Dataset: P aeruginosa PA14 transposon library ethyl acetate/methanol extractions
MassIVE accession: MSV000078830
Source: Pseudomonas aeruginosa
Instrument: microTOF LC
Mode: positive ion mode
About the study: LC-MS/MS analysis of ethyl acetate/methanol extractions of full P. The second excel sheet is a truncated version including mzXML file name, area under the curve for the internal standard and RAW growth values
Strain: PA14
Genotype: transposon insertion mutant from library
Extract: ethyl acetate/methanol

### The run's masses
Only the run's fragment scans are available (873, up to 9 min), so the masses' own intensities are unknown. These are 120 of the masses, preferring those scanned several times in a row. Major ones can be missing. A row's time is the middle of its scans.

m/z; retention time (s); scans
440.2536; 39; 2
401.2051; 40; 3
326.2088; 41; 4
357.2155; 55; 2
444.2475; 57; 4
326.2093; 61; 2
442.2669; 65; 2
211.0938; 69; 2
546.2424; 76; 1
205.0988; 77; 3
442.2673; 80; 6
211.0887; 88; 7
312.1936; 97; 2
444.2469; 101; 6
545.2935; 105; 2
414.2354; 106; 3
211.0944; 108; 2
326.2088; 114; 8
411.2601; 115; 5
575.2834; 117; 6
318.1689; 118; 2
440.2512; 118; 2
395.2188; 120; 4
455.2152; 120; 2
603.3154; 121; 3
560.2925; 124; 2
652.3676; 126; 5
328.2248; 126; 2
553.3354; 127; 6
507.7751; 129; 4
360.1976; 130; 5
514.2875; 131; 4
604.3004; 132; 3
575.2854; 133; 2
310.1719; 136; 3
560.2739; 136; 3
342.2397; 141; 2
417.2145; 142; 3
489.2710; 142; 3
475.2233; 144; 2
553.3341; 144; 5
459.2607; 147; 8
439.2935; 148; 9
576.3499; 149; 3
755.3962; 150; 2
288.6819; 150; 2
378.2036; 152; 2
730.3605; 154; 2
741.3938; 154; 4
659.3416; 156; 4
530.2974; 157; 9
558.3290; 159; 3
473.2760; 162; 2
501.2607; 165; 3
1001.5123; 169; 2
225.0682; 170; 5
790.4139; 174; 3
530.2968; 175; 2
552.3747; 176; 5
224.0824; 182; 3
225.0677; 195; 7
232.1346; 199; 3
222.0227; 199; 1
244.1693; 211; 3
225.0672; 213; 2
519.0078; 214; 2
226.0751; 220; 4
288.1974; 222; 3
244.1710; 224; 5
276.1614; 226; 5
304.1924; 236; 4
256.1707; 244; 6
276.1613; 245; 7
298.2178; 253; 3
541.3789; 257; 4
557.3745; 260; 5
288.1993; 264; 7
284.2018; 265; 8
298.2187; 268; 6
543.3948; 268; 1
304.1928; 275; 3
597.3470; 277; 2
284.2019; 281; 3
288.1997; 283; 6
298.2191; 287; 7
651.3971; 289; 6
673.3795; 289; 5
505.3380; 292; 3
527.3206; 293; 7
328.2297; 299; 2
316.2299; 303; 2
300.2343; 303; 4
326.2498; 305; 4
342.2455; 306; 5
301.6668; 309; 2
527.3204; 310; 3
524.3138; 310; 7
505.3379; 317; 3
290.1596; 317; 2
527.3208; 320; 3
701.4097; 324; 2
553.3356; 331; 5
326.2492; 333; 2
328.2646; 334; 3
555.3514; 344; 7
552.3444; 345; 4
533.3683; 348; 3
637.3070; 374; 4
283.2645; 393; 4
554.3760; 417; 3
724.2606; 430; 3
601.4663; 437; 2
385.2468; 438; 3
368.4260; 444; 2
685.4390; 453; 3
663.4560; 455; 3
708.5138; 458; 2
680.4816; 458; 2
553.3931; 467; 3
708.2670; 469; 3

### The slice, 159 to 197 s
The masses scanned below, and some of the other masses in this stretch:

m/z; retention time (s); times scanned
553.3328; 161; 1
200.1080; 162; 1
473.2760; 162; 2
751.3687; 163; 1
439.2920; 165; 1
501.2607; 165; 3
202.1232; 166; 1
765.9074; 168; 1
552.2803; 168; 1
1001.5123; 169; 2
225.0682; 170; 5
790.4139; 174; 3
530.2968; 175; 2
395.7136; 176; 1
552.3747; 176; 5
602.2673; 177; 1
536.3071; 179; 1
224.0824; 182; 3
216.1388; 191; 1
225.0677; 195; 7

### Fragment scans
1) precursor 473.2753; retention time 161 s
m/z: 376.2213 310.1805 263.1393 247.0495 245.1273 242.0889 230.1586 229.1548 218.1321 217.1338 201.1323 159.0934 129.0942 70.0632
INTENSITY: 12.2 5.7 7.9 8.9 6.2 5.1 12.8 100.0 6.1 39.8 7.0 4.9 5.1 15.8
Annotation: C25H37N4O5+; most likely C25H36N4O5 as [M+H]+. No structure assigned. Estimated probability 0.93. Likely class: Polypeptides. A better scan would help confirm this.
Structure candidates for C25H36N4O5 [M+H]+, most likely first:
CCC(C)C(NC(=O)C1CCCN1C(=O)C(Cc1ccccc1)NC(=O)C1CCCN1)C(=O)O (in silico) (0.17)
CC(C)CC(NC(=O)C1CCCN1C(=O)C(Cc1ccccc1)NC(=O)C1CCCN1)C(=O)O (in silico) (0.03)
something else (0.80)
Peak assignments:
70.0632 C4H8N+
159.0934 C10H11N2+
201.1323 C8H17N4O2+
217.1338 C13H17N2O+
229.1548 C11H21N2O3+
263.1393 C14H19N2O3+
310.1805 C20H24NO2+
376.2213 C20H30N3O4+ loss of C5H7NO

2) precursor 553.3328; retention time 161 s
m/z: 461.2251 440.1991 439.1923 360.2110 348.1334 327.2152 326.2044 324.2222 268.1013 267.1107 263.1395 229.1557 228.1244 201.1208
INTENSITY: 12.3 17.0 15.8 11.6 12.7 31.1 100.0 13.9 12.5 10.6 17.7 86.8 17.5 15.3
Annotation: [M+H]+ of C26H44N6O7; a weak lead is CCC(C)C(NC(=O)C(N)CC(N)=O)C(=O)N1CCCC1C(=O)N1CCCC1C(=O)NC(CC(C)C)C(=O)O or something close to it. Estimated probability 0.52. Likely class: Polypeptides. A better scan would help confirm this.
Structure candidates for C26H44N6O7 [M+H]+, most likely first:
CCC(C)C(NC(=O)C(N)CC(N)=O)C(=O)N1CCCC1C(=O)N1CCCC1C(=O)NC(CC(C)C)C(=O)O (0.28)
CCC(C)C(NC(=O)C1CCCN1C(=O)C1CCCN1C(=O)C(NC(=O)C(N)CC(N)=O)C(C)CC)C(=O)O (in silico) (0.08)
something else (0.64)
Peak assignments:
229.1557 C11H21N2O3+
263.1395 C14H19N2O3+
324.2222 C12H30N5O5+
439.1923 C18H27N6O7+

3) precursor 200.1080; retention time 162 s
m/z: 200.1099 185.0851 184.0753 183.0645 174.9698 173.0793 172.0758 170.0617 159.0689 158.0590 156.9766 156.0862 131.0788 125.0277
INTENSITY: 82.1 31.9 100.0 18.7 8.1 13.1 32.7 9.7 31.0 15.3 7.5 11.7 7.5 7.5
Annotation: Probably not a sample metabolite as such: calcium adduct ion, CaC9H20O2+. Estimated probability 0.57.

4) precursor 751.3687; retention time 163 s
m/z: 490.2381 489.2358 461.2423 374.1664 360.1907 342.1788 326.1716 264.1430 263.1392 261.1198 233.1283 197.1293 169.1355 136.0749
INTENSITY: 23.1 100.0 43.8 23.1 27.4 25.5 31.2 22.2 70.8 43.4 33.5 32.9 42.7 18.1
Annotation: Likely CC(C)C(NC(=O)C1CCCN1C(=O)C(N)Cc1ccc(O)cc1)C(=O)NC(CCC(=O)O)C(=O)N1CCCC1C(=O)NC(Cc1ccccc1)C(=O)O or a close isomer (C38H50N6O10, [M+H]+). Estimated probability 0.76. Likely class: Carboxylic acids and derivatives.
Peak assignments:
136.0749 C8H10NO+
169.1355 C9H17N2O+
197.1293 C10H17N2O2+
233.1283 C13H17N2O2+
261.1198 C9H17N4O5+
263.1392 C14H19N2O3+

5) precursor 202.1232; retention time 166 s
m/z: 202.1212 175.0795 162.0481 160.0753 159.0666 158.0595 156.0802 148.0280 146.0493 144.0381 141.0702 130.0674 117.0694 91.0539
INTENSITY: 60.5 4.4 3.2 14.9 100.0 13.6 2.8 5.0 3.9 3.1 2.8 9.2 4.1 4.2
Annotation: Likely 2-butyl-1H-quinolin-4-one, CCCCc1cc(=O)c2ccccc2[nH]1 (C13H15NO, [M+H]+). Estimated probability 0.73. Likely class: Quinolines and derivatives.
Structure candidates for C13H15NO [M+H]+, most likely first:
2-butyl-1H-quinolin-4-one, CCCCc1cc(=O)c2ccccc2[nH]1 (0.73)
2-(2-methylpropyl)-1H-quinolin-4-one, CC(C)Cc1cc(=O)c2ccccc2[nH]1 (0.03)
something else (0.24)
Peak assignments:
91.0539 C7H7+
117.0694 C9H9+ loss of C4H7NO
158.0595 C10H8NO+ loss of C3H8
160.0753 C10H10NO+ loss of C3H6
202.1212 C13H16NO+ precursor

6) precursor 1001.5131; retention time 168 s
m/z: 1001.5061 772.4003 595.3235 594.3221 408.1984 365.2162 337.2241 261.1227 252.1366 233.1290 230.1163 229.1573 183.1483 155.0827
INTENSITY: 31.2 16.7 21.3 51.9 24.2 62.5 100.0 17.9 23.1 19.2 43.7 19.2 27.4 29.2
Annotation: C50H69N10O12+; most likely C50H68N10O12 as [M+H]+. No structure assigned. Estimated probability 0.96.
Structure candidates for C50H68N10O12 [M+H]+, most likely first:
CCC(C)C(NC(=O)C1CCCN1C(=O)CNC(=O)C1CCCN1C(=O)C(Cc1ccccc1)NC(=O)C1CCCN1C(=O)C(N)Cc1ccc(O)cc1)C(=O)N1CCCC1C(=O)NC(CC(N)=O)C(=O)O (0.48)
something else (0.52)
Peak assignments:
155.0827 C7H11N2O2+
183.1483 C10H19N2O+
233.1290 C13H17N2O2+
1001.5061 C50H69N10O12+ precursor

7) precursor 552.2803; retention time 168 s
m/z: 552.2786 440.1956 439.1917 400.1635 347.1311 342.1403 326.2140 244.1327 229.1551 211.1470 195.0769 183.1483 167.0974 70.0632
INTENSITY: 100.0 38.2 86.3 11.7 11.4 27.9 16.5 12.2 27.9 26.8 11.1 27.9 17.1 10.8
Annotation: C27H39N5NaO6+; most likely C27H39N5O6 as [M+Na]+. No structure assigned. A better scan would help confirm this. Estimated probability 0.72.
Structure candidates for C27H39N5O6 [M+Na]+, most likely first:
CC(C)CC(NC(=O)C1CCCN1C(=O)C(Cc1ccccc1)NC(=O)C1CCCN1C(=O)CN)C(=O)O (0.04)
CCC(C)C(NC(=O)C1CCCN1C(=O)C(Cc1ccccc1)NC(=O)C1CCCN1C(=O)CN)C(=O)O (0.04)
CCC(C)C(NC(=O)C1CCCN1C(=O)C(Cc1ccccc1)NC(=O)CNC(=O)C1CCCN1)C(=O)O (in silico) (0.04)
something else (0.88)
Peak assignments:
70.0632 C4H8N+
439.1917 C21H28N4NaO5+
552.2786 C27H39N5NaO6+ precursor

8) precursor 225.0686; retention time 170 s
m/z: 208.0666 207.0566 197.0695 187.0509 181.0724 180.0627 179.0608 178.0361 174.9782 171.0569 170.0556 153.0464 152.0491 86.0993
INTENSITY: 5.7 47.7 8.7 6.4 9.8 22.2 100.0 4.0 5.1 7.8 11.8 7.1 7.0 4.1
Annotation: [M+H]+ of C13H8N2O2: phenazine-1-carboxylic acid, O=C(O)c1cccc2nc3ccccc3nc12. Estimated probability 0.97. Likely class: Diazanaphthalenes.
Structure candidates for C13H8N2O2 [M+H]+, most likely first:
phenazine-1-carboxylic acid, O=C(O)c1cccc2nc3ccccc3nc12 (0.97)
something else (0.03)
Peak assignments:
152.0491 C11H6N+ loss of C2H3NO2
171.0569 C10H7N2O+ loss of C3H2O
179.0608 C12H7N2+ loss of CH2O2
187.0509 C10H7N2O2+ loss of C3H2
197.0695 C12H9N2O+ loss of CO
207.0566 C13H7N2O+ loss of H2O

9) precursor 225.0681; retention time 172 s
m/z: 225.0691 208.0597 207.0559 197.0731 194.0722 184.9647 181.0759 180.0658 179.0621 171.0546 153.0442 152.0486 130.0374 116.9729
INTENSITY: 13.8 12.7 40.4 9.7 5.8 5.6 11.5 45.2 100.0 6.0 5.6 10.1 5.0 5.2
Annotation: [M+H]+ of C13H8N2O2: phenazine-1-carboxylic acid, O=C(O)c1cccc2nc3ccccc3nc12. Estimated probability 0.95. Likely class: Diazanaphthalenes.
Structure candidates for C13H8N2O2 [M+H]+, most likely first:
phenazine-1-carboxylic acid, O=C(O)c1cccc2nc3ccccc3nc12 (0.95)
something else (0.05)
Peak assignments:
152.0486 C11H6N+ loss of C2H3NO2
171.0546 C10H7N2O+ loss of C3H2O
179.0621 C12H7N2+ loss of CH2O2
181.0759 C12H9N2+ loss of CO2
197.0731 C12H9N2O+ loss of CO
207.0559 C13H7N2O+ loss of H2O

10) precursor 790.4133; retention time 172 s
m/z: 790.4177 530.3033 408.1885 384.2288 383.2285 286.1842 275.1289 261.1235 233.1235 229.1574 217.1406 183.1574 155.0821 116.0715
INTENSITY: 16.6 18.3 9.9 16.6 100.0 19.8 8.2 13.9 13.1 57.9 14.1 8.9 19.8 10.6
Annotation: [M+H]+ of C41H55N7O9; a weak lead is CCC(C)C(NC(=O)C1CCCN1C(=O)CNC(=O)C1CCCN1C(=O)C(Cc1ccccc1)NC(=O)C1CCCN1C(=O)C(N)Cc1ccc(O)cc1)C(=O)O or something close to it. Estimated probability 0.55.
Peak assignments:
116.0715 C5H10NO2+
155.0821 C7H11N2O2+
217.1406 C7H17N6O2+
229.1574 C16H21O+
233.1235 C8H17N4O4+
261.1235 C14H17N2O3+
790.4177 C41H56N7O9+ precursor

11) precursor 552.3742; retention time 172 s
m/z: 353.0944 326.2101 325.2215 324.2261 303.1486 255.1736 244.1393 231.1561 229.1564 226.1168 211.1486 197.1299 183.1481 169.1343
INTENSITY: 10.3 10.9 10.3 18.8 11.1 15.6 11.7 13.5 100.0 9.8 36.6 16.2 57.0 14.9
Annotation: Ion formula probably C28H50N5O6+. A better scan would help confirm this. Estimated probability 0.70.
Structure candidates for C28H49N5O6 [M+H]+, most likely first:
CCC(C)C(N)C(=O)N1CCCC1C(=O)NC(C(=O)N1CCCC1C(=O)NC(C(=O)O)C(C)CC)C(C)CC (in silico) (0.11)
something else (0.89)
Peak assignments:
169.1343 C9H17N2O+
183.1481 C10H19N2O+
197.1299 C10H17N2O2+
211.1486 C16H19+
244.1393 C9H18N5O3+
255.1736 C18H23O+
325.2215 C16H29N4O3+
326.2101 C16H28N3O4+

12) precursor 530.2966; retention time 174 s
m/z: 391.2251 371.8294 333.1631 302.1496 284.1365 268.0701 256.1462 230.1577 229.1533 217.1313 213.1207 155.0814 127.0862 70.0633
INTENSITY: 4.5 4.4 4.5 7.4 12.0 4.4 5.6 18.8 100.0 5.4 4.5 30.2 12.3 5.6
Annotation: Ion formula probably C27H40N5O6+. Estimated probability 0.55.
Structure candidates for C27H39N5O6 [M+H]+, most likely first:
CCC(C)C(NC(=O)C1CCCN1C(=O)C(Cc1ccccc1)NC(=O)C1CCCN1C(=O)CN)C(=O)O (0.14)
CCC(C)C(NC(=O)C1CCCN1C(=O)C(Cc1ccccc1)NC(=O)CNC(=O)C1CCCN1)C(=O)O (in silico) (0.05)
CC=C(NC(=O)C(C)N)C(=O)NC(Cc1ccccc1)C(=O)N1CCCC1C(=O)NC(CC(C)C)C(=O)O (in silico) (0.03)
something else (0.78)
Peak assignments:
70.0633 C4H8N+
127.0862 C6H11N2O+
155.0814 C7H11N2O2+
213.1207 C5H17N4O5+
229.1533 C11H21N2O3+
256.1462 C15H18N3O+
302.1496 C16H20N3O3+

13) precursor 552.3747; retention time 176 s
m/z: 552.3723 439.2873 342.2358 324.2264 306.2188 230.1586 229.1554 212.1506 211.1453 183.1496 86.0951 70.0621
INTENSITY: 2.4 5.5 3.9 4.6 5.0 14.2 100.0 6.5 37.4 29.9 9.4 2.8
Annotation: C28H50N5O6+; most likely C28H49N5O6 as [M+H]+. No structure assigned. Estimated probability 0.96. Likely class: Carboxylic acids and derivatives.
Structure candidates for C28H49N5O6 [M+H]+, most likely first:
CC(C)CC(N)C(=O)N1CCCC1C(=O)NC(CC(C)C)C(=O)N1CCCC1C(=O)NC(CC(C)C)C(=O)O (0.33)
CCC(C)C(N)C(=O)N1CCCC1C(=O)NC(C(=O)N1CCCC1C(=O)NC(C(=O)O)C(C)CC)C(C)CC (in silico) (0.10)
something else (0.57)
Peak assignments:
86.0951 C5H12N+
183.1496 C10H19N2O+
211.1453 C11H19N2O2+
229.1554 C11H21N2O3+
306.2188 C17H28N3O2+
439.2873 C22H39N4O5+
552.3723 C28H50N5O6+ precursor

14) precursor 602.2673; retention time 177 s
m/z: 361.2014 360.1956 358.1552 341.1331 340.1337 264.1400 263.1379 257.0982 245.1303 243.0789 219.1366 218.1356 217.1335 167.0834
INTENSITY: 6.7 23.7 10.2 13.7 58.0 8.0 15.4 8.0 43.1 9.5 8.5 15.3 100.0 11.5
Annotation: C29H40N5O7S+; most likely C29H39N5O7S as [M+H]+. No structure assigned. A better scan would help confirm this. Estimated probability 0.77.
Structure candidates for C29H39N5O7S [M+H]+, most likely first:
CSCCC(NC(=O)C1CCC(=O)N1)C(=O)N1CCCC1C(=O)NC(Cc1ccccc1)C(=O)N1CCCC1C(=O)O (in silico) (0.16)
something else (0.84)
Peak assignments:
217.1335 C13H17N2O+

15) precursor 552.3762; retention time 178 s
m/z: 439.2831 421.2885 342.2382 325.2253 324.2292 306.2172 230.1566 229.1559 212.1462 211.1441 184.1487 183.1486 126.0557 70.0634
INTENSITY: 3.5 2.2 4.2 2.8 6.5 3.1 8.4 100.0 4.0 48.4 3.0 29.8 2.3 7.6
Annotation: C28H50N5O6+; most likely C28H49N5O6 as [M+H]+. No structure assigned. Estimated probability 0.97. Likely class: Carboxylic acids and derivatives.
Structure candidates for C28H49N5O6 [M+H]+, most likely first:
CC(C)CC(N)C(=O)N1CCCC1C(=O)NC(CC(C)C)C(=O)N1CCCC1C(=O)NC(CC(C)C)C(=O)O (0.33)
CCC(C)C(N)C(=O)N1CCCC1C(=O)NC(C(=O)N1CCCC1C(=O)NC(C(=O)O)C(C)CC)C(C)CC (in silico) (0.10)
something else (0.57)
Peak assignments:
70.0634 C4H8N+
183.1486 C10H19N2O+
211.1441 C11H19N2O2+
324.2292 C17H30N3O3+

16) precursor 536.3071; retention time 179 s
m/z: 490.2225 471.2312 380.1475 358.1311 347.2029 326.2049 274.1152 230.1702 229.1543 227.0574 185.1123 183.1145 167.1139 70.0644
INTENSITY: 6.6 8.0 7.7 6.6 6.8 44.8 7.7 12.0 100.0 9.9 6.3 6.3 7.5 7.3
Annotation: Ion formula probably C26H42N5O7+. A better scan would help confirm this. Estimated probability 0.63.
Peak assignments:
70.0644 C4H8N+
167.1139 C4H15N4O3+
183.1145 C9H15N2O2+
229.1543 C11H21N2O3+
274.1152 C9H16N5O5+
380.1475 C17H22N3O7+

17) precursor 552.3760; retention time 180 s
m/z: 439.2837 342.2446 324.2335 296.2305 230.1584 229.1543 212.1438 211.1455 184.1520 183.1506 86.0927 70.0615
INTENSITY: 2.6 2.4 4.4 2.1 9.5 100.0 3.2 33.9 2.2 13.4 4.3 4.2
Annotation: C28H50N5O6+; most likely C28H49N5O6 as [M+H]+. No structure assigned. Estimated probability 0.96.
Structure candidates for C28H49N5O6 [M+H]+, most likely first:
CC(C)CC(N)C(=O)N1CCCC1C(=O)NC(CC(C)C)C(=O)N1CCCC1C(=O)NC(CC(C)C)C(=O)O (0.33)
CCC(C)C(N)C(=O)N1CCCC1C(=O)NC(C(=O)N1CCCC1C(=O)NC(C(=O)O)C(C)CC)C(C)CC (in silico) (0.10)
something else (0.57)
Peak assignments:
183.1506 C10H19N2O+
211.1455 C11H19N2O2+
229.1543 C11H21N2O3+

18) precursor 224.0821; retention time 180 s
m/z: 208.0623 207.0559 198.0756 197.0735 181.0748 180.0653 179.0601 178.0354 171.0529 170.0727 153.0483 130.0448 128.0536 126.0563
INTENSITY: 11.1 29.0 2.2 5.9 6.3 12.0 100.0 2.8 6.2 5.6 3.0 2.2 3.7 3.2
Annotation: [M+H]+ of C13H9N3O: phenazine-1-carboxamide, NC(=O)c1cccc2nc3ccccc3nc12. Estimated probability 0.95. Likely class: Diazanaphthalenes.
Structure candidates for C13H9N3O [M+H]+, most likely first:
phenazine-1-carboxamide, NC(=O)c1cccc2nc3ccccc3nc12 (0.95)
something else (0.05)
Peak assignments:
179.0601 C12H7N2+ loss of CH3NO
181.0748 C12H9N2+ loss of HNCO
207.0559 C13H7N2O+ loss of NH3

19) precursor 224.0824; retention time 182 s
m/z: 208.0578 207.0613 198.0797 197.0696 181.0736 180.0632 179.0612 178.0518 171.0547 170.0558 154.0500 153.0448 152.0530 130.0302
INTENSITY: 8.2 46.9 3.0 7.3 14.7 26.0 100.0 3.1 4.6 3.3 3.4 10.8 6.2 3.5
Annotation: C13H10N3O+; most likely C13H9N3O as [M+H]+. No structure assigned. Estimated probability 0.95. Likely class: Diazanaphthalenes.
Structure candidates for C13H9N3O [M+H]+, most likely first:
phenazine-1-carboxamide, NC(=O)c1cccc2nc3ccccc3nc12 (0.26)
something else (0.74)
Peak assignments:
171.0547 C10H7N2O+ loss of C3H3N
179.0612 C12H7N2+ loss of CH3NO
197.0696 C12H9N2O+ loss of HCN

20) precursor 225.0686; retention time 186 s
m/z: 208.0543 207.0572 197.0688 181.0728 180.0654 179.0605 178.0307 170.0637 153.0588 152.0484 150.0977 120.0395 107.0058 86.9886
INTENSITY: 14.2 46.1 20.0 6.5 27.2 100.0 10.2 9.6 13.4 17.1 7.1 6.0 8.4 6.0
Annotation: [M+H]+ of C13H8N2O2: phenazine-1-carboxylic acid, O=C(O)c1cccc2nc3ccccc3nc12. Estimated probability 0.93. Likely class: Diazanaphthalenes.
Structure candidates for C13H8N2O2 [M+H]+, most likely first:
phenazine-1-carboxylic acid, O=C(O)c1cccc2nc3ccccc3nc12 (0.93)
something else (0.07)
Peak assignments:
152.0484 C11H6N+ loss of C2H3NO2
179.0605 C12H7N2+ loss of CH2O2
197.0688 C12H9N2O+ loss of CO
207.0572 C13H7N2O+ loss of H2O

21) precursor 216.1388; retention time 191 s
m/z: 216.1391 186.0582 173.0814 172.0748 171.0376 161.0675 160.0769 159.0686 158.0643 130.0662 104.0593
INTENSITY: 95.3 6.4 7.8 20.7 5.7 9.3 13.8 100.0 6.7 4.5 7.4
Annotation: Tentatively Pseudane V, CCCCCc1cc(=O)c2ccccc2[nH]1 (C14H17NO, [M+H]+). Estimated probability 0.54. Likely class: Quinolines and derivatives.
Structure candidates for C14H17NO [M+H]+, most likely first:
Pseudane V, CCCCCc1cc(=O)c2ccccc2[nH]1 (0.54)
2-isopentylquinoline-4-one, CC(C)CCc1cc(=O)c2ccccc2[nH]1 (0.10)
something else (0.36)
Peak assignments:
130.0662 C9H8N+ loss of C5H10O
160.0769 C10H10NO+ loss of C4H8
172.0748 C11H10NO+ loss of C3H8
216.1391 C14H18NO+ precursor

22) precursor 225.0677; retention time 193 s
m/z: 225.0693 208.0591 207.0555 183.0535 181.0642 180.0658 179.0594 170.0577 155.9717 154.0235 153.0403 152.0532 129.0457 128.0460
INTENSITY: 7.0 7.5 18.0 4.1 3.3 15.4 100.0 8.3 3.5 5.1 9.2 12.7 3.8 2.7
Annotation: [M+H]+ of C13H8N2O2: phenazine-1-carboxylic acid, O=C(O)c1cccc2nc3ccccc3nc12. Estimated probability 0.93. Likely class: Diazanaphthalenes.
Structure candidates for C13H8N2O2 [M+H]+, most likely first:
phenazine-1-carboxylic acid, O=C(O)c1cccc2nc3ccccc3nc12 (0.93)
something else (0.07)
Peak assignments:
179.0594 C12H7N2+ loss of CH2O2
183.0535 C11H7N2O+ loss of C2H2O
207.0555 C13H7N2O+ loss of H2O

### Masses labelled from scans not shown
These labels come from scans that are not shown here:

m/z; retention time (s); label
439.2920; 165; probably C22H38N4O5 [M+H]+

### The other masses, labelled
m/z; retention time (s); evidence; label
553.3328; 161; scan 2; tentatively CCC(C)C(NC(=O)C(N)CC(N)=O)C(=O)N1CCCC1C(=O)N1CCCC1C(=O)NC(CC(C)C)C(=O)O or an isomer, C26H44N6O7 [M+H]+
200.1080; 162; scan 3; probably a calcium adduct ion
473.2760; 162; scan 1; probably C25H36N4O5 [M+H]+
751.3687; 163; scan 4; likely CC(C)C(NC(=O)C1CCCN1C(=O)C(N)Cc1ccc(O)cc1)C(=O)NC(CCC(=O)O)C(=O)N1CCCC1C(=O)NC(Cc1ccccc1)C(=O)O or an isomer, C38H50N6O10 [M+H]+
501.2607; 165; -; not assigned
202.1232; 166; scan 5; likely 2-butyl-1H-quinolin-4-one, C13H15NO [M+H]+
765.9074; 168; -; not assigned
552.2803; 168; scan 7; probably C27H39N5O6 [M+Na]+
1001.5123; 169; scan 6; probably C50H68N10O12 [M+H]+
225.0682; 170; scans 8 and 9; phenazine-1-carboxylic acid, C13H8N2O2 [M+H]+
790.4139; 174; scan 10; tentatively CCC(C)C(NC(=O)C1CCCN1C(=O)CNC(=O)C1CCCN1C(=O)C(Cc1ccccc1)NC(=O)C1CCCN1C(=O)C(N)Cc1ccc(O)cc1)C(=O)O or an isomer, C41H55N7O9 [M+H]+
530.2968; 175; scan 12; tentatively C27H40N5O6+
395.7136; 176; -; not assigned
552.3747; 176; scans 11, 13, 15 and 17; probably C28H49N5O6 [M+H]+
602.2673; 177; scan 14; probably C29H39N5O7S [M+H]+
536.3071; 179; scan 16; tentatively C26H42N5O7+
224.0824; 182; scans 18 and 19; phenazine-1-carboxamide, C13H9N3O [M+H]+
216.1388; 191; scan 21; tentatively Pseudane V, C14H17NO [M+H]+
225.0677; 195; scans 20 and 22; phenazine-1-carboxylic acid, C13H8N2O2 [M+H]+